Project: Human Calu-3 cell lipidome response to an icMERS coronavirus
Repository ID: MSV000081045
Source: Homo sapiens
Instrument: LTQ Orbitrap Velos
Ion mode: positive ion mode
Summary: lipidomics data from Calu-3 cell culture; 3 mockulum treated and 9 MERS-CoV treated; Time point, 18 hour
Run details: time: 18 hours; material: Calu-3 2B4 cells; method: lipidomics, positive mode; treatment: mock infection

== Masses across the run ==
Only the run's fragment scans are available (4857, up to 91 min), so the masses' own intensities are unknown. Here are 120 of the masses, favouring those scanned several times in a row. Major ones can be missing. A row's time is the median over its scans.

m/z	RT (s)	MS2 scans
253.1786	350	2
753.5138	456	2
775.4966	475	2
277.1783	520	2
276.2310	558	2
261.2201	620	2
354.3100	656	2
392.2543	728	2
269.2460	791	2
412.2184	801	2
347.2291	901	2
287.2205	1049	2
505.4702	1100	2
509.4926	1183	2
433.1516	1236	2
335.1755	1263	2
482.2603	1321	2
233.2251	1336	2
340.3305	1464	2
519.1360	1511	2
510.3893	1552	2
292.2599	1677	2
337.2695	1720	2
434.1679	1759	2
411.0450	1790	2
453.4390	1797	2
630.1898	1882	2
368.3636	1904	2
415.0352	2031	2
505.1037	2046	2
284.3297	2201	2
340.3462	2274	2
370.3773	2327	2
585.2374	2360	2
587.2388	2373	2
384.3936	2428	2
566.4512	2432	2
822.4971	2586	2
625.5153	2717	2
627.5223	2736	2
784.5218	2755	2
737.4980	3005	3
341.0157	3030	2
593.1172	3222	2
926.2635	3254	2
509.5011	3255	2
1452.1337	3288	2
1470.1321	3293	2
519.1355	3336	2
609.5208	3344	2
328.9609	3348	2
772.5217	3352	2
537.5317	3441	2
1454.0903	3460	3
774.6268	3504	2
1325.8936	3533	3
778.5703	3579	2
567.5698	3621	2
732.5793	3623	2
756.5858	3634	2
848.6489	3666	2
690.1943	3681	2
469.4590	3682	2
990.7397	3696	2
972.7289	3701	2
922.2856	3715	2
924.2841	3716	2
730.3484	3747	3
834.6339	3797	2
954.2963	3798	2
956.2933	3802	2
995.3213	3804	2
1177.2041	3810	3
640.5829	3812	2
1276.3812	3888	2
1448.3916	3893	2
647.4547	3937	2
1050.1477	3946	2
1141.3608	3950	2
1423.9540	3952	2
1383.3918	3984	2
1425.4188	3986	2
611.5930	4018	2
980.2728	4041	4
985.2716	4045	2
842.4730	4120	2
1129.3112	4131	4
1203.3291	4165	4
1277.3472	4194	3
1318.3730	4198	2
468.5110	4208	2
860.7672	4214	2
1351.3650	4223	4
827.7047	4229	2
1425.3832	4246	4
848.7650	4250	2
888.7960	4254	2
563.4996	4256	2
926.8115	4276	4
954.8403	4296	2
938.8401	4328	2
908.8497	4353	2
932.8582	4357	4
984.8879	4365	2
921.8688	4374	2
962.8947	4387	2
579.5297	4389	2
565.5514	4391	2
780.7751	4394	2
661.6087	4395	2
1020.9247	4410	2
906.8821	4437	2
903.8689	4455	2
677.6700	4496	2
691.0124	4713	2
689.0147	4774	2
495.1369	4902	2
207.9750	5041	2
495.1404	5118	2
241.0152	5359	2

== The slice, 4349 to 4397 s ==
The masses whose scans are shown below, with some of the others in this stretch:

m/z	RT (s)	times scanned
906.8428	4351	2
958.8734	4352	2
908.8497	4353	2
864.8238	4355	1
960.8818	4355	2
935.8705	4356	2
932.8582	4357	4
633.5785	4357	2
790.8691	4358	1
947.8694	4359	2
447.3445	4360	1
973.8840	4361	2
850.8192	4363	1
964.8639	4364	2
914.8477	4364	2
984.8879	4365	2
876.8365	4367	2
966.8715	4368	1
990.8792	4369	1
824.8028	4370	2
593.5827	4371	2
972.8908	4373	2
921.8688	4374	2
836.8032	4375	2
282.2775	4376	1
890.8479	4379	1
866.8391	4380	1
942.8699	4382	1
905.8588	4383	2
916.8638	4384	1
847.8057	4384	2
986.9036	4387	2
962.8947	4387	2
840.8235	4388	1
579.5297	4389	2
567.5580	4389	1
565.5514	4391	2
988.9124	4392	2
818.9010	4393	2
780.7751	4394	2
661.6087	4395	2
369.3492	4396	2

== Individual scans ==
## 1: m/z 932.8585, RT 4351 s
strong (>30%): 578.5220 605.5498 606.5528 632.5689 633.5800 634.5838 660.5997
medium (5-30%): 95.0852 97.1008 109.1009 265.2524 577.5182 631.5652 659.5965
Level 3: TG 56:2 | C59H110O6 | [M+NH4]+.
Annotated peaks: 659.5965 = C43H79O4+ | 633.5800 = C41H77O4+ | 631.5652 = C41H75O4+ | 605.5498 = C39H73O4+ | 577.5182 = C37H69O4+ | 265.2524 = C18H33O+ | 109.1009 = C8H13+ | 97.1008 = C7H13+ | 95.0852 = C7H11+

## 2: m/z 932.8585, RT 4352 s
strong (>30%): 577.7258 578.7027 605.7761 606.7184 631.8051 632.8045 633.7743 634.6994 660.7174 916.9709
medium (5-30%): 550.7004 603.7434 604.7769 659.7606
Ion formula probably C59H114NO6+.

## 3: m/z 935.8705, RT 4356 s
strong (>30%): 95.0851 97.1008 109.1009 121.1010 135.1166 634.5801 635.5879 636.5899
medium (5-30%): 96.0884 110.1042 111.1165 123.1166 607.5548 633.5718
Low-mass fragments fit 135.1166 C10H15+, 123.1166 C9H15+, 121.1010 C9H13+, 111.1165 C8H15+, 109.1009 C8H13+, 97.1008 C7H13+, 95.0851 C7H11+. No formula scored well. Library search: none.

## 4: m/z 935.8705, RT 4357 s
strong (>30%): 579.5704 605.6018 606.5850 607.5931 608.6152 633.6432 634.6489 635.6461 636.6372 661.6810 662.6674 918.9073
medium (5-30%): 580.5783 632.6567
Ion formula probably C58H115N2O6+.

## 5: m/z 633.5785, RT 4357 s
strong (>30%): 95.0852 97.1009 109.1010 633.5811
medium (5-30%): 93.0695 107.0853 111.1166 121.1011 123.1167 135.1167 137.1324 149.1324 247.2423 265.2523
Ion formula probably C41H77O4+.
Annotated peaks: 633.5811 = precursor | 265.2523 = C18H33O+ | 247.2423 = C18H31+ | 149.1324 = C11H17+ | 137.1324 = C10H17+ | 135.1167 = C10H15+ | 123.1167 = C9H15+ | 121.1011 = C9H13+ | 111.1166 = C8H15+ | 109.1010 = C8H13+ | 107.0853 = C8H11+ | 97.1009 = C7H13+ | 95.0852 = C7H11+ | 93.0695 = C7H9+

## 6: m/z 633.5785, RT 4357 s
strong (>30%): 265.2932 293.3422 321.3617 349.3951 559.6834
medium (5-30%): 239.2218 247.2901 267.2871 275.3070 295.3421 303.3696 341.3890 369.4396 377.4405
Ion formula probably C41H77O4+. This scan alone may not settle the call.

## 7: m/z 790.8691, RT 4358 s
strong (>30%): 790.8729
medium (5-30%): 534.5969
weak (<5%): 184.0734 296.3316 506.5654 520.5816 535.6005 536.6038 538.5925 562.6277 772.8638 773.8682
Tentatively N,N-dioctadecyloctadecan-1-amine oxide, CCCCCCCCCCCCCCCCCC[N+]([O-])(CCCCCCCCCCCCCCCCCC)CCCCCCCCCCCCCCCCCC or a related isomer (C54H111NO, [M+H]+).
Annotated peaks: 790.8729 = precursor | 772.8638 = C54H110N+ (H2O lost) | 562.6277 = C39H80N+ | 538.5925 = C36H76NO+ | 534.5969 = C37H76N+ | 520.5816 = C36H74N+ | 506.5654 = C35H72N+ | 296.3316 = C20H42N+

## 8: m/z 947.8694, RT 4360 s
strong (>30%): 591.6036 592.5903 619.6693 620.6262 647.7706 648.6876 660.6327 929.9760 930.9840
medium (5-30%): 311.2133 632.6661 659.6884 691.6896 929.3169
Ion formula probably C59H115N2O6+. Another ion of the same compound would help confirm this.

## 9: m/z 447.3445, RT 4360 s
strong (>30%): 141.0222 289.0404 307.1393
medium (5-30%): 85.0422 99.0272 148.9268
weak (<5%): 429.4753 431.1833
Ion formula probably C28H47O4+. This scan alone may not settle the call. Much of the strong signal is not assigned to this ion.

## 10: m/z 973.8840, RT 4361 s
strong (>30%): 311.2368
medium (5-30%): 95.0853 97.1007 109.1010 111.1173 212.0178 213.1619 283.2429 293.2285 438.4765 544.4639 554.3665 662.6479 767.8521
Composition C61H117N2O6+; not identified further. Another ion of the same compound would help confirm this.
Annotated peaks: 311.2368 = C22H31O+ | 283.2429 = C21H31+ | 212.0178 = C8H6NO6+ | 111.1173 = C8H15+ | 109.1010 = C8H13+ | 97.1007 = C7H13+ | 95.0853 = C7H11+

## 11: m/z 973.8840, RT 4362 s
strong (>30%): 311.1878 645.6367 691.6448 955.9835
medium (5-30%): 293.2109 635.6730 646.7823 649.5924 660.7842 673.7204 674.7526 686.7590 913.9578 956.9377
Ion formula probably C61H117N2O6+. Another ion of the same compound would help confirm this.

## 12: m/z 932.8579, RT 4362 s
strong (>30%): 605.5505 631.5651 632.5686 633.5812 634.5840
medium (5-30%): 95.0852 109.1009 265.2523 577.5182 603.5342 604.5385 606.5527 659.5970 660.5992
[M+NH4]+ of TG 56:2, C59H110O6 (rule-based lipid annotation).
Annotated peaks: 659.5970 = C43H79O4+ | 633.5812 = C41H77O4+ | 631.5651 = C41H75O4+ | 605.5505 = C39H73O4+ | 603.5342 = C39H71O4+ | 577.5182 = C37H69O4+ | 265.2523 = C18H33O+ | 109.1009 = C8H13+ | 95.0852 = C7H11+

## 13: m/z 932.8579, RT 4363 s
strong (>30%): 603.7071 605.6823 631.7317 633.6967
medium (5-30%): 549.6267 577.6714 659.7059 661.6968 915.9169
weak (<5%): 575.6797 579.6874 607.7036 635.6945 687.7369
Ion formula probably C59H114NO6+.

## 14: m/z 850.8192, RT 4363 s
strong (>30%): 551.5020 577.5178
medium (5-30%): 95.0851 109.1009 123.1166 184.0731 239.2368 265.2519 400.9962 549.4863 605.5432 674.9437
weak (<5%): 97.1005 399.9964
Ion formula probably C54H108NO5+. This scan alone may not settle the call. Much of the strong signal is not assigned to this ion.

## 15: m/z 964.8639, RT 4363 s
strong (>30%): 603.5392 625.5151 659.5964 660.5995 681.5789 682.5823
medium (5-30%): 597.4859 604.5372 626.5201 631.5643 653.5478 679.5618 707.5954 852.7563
Ion formula probably C63H114NO5+. This scan alone may not settle the call.
Annotated peaks: 852.7563 = C56H100O5+• | 707.5954 = C47H79O4+ | 681.5789 = C45H77O4+ | 659.5964 = C43H79O4+ | 653.5478 = C43H73O4+ | 631.5643 = C41H75O4+ | 603.5392 = C42H69NO+• | 597.4859 = C39H65O4+

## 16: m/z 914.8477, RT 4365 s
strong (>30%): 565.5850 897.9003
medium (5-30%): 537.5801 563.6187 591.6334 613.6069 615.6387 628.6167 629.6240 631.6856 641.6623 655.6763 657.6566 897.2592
Ion formula probably C59H112NO5+. This scan alone may not settle the call. Much of the strong signal is not assigned to this ion.

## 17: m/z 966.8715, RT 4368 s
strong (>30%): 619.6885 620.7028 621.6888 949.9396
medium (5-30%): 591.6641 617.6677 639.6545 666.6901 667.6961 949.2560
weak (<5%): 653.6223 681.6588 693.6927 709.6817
Ion formula probably C63H114NO5+. What was isolated is the M+2 isotope of that ion.

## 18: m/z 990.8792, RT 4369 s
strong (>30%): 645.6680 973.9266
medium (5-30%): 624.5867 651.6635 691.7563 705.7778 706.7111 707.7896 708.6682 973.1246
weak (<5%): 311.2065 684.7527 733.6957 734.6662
Ion formula probably C65H116NO5+. This scan alone may not settle the call.

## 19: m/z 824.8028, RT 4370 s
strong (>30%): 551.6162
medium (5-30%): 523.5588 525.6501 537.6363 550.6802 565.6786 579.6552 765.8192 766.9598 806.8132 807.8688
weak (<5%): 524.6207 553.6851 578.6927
Ion formula probably C52H106NO5+. This scan alone may not settle the call.

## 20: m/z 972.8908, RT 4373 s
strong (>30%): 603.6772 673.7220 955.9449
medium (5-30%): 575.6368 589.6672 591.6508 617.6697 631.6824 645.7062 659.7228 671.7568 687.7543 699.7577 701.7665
Ion formula probably C62H118NO6+.

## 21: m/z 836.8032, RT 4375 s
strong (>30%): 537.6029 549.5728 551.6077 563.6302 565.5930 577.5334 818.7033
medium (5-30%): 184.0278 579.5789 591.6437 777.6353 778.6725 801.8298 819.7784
Ion formula probably C53H106NO5+.

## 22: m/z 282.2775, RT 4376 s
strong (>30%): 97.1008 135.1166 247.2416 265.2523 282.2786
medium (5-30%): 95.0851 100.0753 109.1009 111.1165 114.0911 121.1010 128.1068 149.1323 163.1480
Lipid FA 18:1 amide (C18H35NO, [M+H]+), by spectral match. Belongs to fatty acid amide.
Annotated peaks: 282.2786 = precursor | 265.2523 = C18H33O+ (NH3 lost) | 247.2416 = C18H31+ (H2O + NH3 lost) | 149.1323 = C11H17+ | 135.1166 = C10H15+ | 128.1068 = C7H14NO+ | 121.1010 = C9H13+ | 114.0911 = C6H12NO+ | 111.1165 = C8H15+ | 109.1009 = C8H13+ | 100.0753 = C5H10NO+ | 97.1008 = C7H13+ | 95.0851 = C7H11+

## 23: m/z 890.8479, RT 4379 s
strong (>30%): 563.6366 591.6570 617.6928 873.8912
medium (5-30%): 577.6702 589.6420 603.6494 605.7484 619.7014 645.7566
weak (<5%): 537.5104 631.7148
Ion formula probably C57H112NO5+. This scan alone may not settle the call.

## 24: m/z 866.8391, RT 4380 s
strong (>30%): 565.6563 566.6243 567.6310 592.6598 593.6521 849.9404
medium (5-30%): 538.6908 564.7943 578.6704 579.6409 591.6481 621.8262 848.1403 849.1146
Ion formula probably C55H110NO5+. What was isolated is the M+2 isotope of that ion.

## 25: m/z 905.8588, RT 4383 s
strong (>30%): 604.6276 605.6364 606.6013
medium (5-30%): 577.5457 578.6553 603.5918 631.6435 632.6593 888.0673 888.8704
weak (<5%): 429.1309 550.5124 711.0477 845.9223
Ion formula probably C57H113N2O5+. This scan alone may not settle the call.
Annotated peaks: 605.6364 = C40H81N2O+

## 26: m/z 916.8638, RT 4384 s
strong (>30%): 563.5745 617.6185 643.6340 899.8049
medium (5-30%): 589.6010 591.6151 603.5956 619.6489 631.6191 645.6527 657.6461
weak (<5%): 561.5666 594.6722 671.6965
Ion formula probably C59H114NO5+. This scan alone may not settle the call.

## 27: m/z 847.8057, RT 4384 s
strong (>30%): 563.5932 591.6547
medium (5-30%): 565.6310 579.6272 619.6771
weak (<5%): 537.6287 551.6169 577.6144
Ion formula probably C55H107O5+. This scan alone may not settle the call. Much of the strong signal is not assigned to this ion.

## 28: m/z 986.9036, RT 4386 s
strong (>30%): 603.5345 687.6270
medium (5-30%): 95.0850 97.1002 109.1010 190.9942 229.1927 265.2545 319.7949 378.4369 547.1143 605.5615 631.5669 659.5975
Lipid: TG 60:3 (C63H116O6, [M+NH4]+).
Annotated peaks: 687.6270 = C45H83O4+ | 659.5975 = C43H79O4+ | 631.5669 = C41H75O4+ | 603.5345 = C39H71O4+ | 109.1010 = C8H13+ | 97.1002 = C7H13+ | 95.0850 = C7H11+

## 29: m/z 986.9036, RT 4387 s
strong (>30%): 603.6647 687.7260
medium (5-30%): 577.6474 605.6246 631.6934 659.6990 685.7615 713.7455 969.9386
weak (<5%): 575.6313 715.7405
Composition C63H120NO6+; not identified further. Class: Glycerolipids. This scan alone may not settle the call.
Annotated peaks: 605.6246 = C41H81O2+

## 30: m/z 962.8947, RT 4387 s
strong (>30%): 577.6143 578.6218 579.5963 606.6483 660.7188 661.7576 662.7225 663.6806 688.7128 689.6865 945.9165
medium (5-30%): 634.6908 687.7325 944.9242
Composition C61H118NO6+; not identified further. What was isolated is the M+2 isotope of that ion.

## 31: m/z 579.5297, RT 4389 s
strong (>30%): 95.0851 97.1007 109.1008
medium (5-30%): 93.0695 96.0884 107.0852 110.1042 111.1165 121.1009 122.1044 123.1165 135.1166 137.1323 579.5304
Low-mass fragments fit 137.1323 C10H17+, 135.1166 C10H15+, 123.1165 C9H15+, 121.1009 C9H13+, 111.1165 C8H15+, 109.1008 C8H13+, 107.0852 C8H11+, 97.1007 C7H13+, 95.0851 C7H11+, 93.0695 C7H9+. Formula candidates: C37H71O4+ 0.33. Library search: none. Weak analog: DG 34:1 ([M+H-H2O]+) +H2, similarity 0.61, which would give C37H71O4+.

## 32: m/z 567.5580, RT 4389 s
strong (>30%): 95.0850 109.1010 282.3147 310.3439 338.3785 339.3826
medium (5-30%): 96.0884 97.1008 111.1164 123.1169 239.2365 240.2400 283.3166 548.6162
Ion formula probably C39H71N2+. This scan alone may not settle the call.

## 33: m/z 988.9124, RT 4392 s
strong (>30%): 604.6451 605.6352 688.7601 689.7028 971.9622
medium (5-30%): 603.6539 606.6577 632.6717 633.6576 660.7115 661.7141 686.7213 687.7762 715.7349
Ion formula probably C63H120NO6+. What was isolated is the M+2 isotope of that ion.

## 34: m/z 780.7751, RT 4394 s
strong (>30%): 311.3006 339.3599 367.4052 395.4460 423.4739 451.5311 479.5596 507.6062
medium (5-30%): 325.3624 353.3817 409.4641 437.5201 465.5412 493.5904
Ion formula probably C50H102NO4+. This scan alone may not settle the call.

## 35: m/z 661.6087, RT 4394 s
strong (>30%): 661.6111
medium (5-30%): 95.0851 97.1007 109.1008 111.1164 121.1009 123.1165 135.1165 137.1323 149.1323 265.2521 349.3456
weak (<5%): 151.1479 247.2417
Ion formula probably C43H81O4+.
Annotated peaks: 661.6111 = precursor | 349.3456 = C24H45O+ | 265.2521 = C18H33O+ | 247.2417 = C18H31+ | 151.1479 = C11H19+ | 149.1323 = C11H17+ | 137.1323 = C10H17+ | 135.1165 = C10H15+ | 123.1165 = C9H15+ | 121.1009 = C9H13+ | 111.1164 = C8H15+ | 109.1008 = C8H13+ | 97.1007 = C7H13+ | 95.0851 = C7H11+

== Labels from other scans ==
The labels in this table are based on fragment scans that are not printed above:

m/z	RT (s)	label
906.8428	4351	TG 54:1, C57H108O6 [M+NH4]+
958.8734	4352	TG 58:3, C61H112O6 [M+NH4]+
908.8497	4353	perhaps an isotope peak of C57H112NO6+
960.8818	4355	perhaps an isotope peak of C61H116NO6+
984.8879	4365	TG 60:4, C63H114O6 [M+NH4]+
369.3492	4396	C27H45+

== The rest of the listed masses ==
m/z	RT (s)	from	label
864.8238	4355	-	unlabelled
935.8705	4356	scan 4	tentatively C58H115N2O6+
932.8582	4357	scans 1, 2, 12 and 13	TG 56:2, C59H110O6 [M+NH4]+
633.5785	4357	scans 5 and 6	tentatively C41H77O4+
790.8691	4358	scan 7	tentatively N,N-dioctadecyloctadecan-1-amine oxide or an isomer, C54H111NO [M+H]+, usually a lab contaminant
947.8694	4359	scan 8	tentatively C59H115N2O6+
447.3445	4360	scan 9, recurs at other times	tentatively C28H47O4+ (the spectrum may be mixed) (perhaps background, or a peak's tail)
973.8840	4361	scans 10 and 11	probably C61H117N2O6+
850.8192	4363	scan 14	tentatively C54H108NO5+ (the spectrum may be mixed)
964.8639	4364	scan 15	tentatively C63H114NO5+
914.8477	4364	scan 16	tentatively C59H112NO5+ (the spectrum may be mixed)
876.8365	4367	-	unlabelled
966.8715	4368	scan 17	perhaps an isotope peak of C63H114NO5+
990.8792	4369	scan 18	tentatively C65H116NO5+
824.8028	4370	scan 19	tentatively C52H106NO5+
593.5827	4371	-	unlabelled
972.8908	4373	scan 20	tentatively C62H118NO6+
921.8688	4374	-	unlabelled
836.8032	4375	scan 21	tentatively C53H106NO5+
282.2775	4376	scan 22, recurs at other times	putatively FA 18:1 amide, C18H35NO [M+H]+, usually a lab contaminant (perhaps background, or a peak's tail)
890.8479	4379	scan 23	tentatively C57H112NO5+
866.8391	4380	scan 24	perhaps an isotope peak of C55H110NO5+
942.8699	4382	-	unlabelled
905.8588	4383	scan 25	tentatively C57H113N2O5+
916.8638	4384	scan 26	tentatively C59H114NO5+
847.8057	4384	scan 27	tentatively C55H107O5+ (the spectrum may be mixed)
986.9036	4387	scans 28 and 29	TG 60:3, C63H116O6 [M+NH4]+
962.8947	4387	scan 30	perhaps an isotope peak of C61H118NO6+
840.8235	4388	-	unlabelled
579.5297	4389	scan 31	unlabelled
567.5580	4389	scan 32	tentatively C39H71N2+
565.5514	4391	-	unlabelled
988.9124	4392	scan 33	perhaps an isotope peak of C63H120NO6+
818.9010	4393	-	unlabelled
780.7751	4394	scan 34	tentatively C50H102NO4+
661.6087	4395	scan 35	tentatively C43H81O4+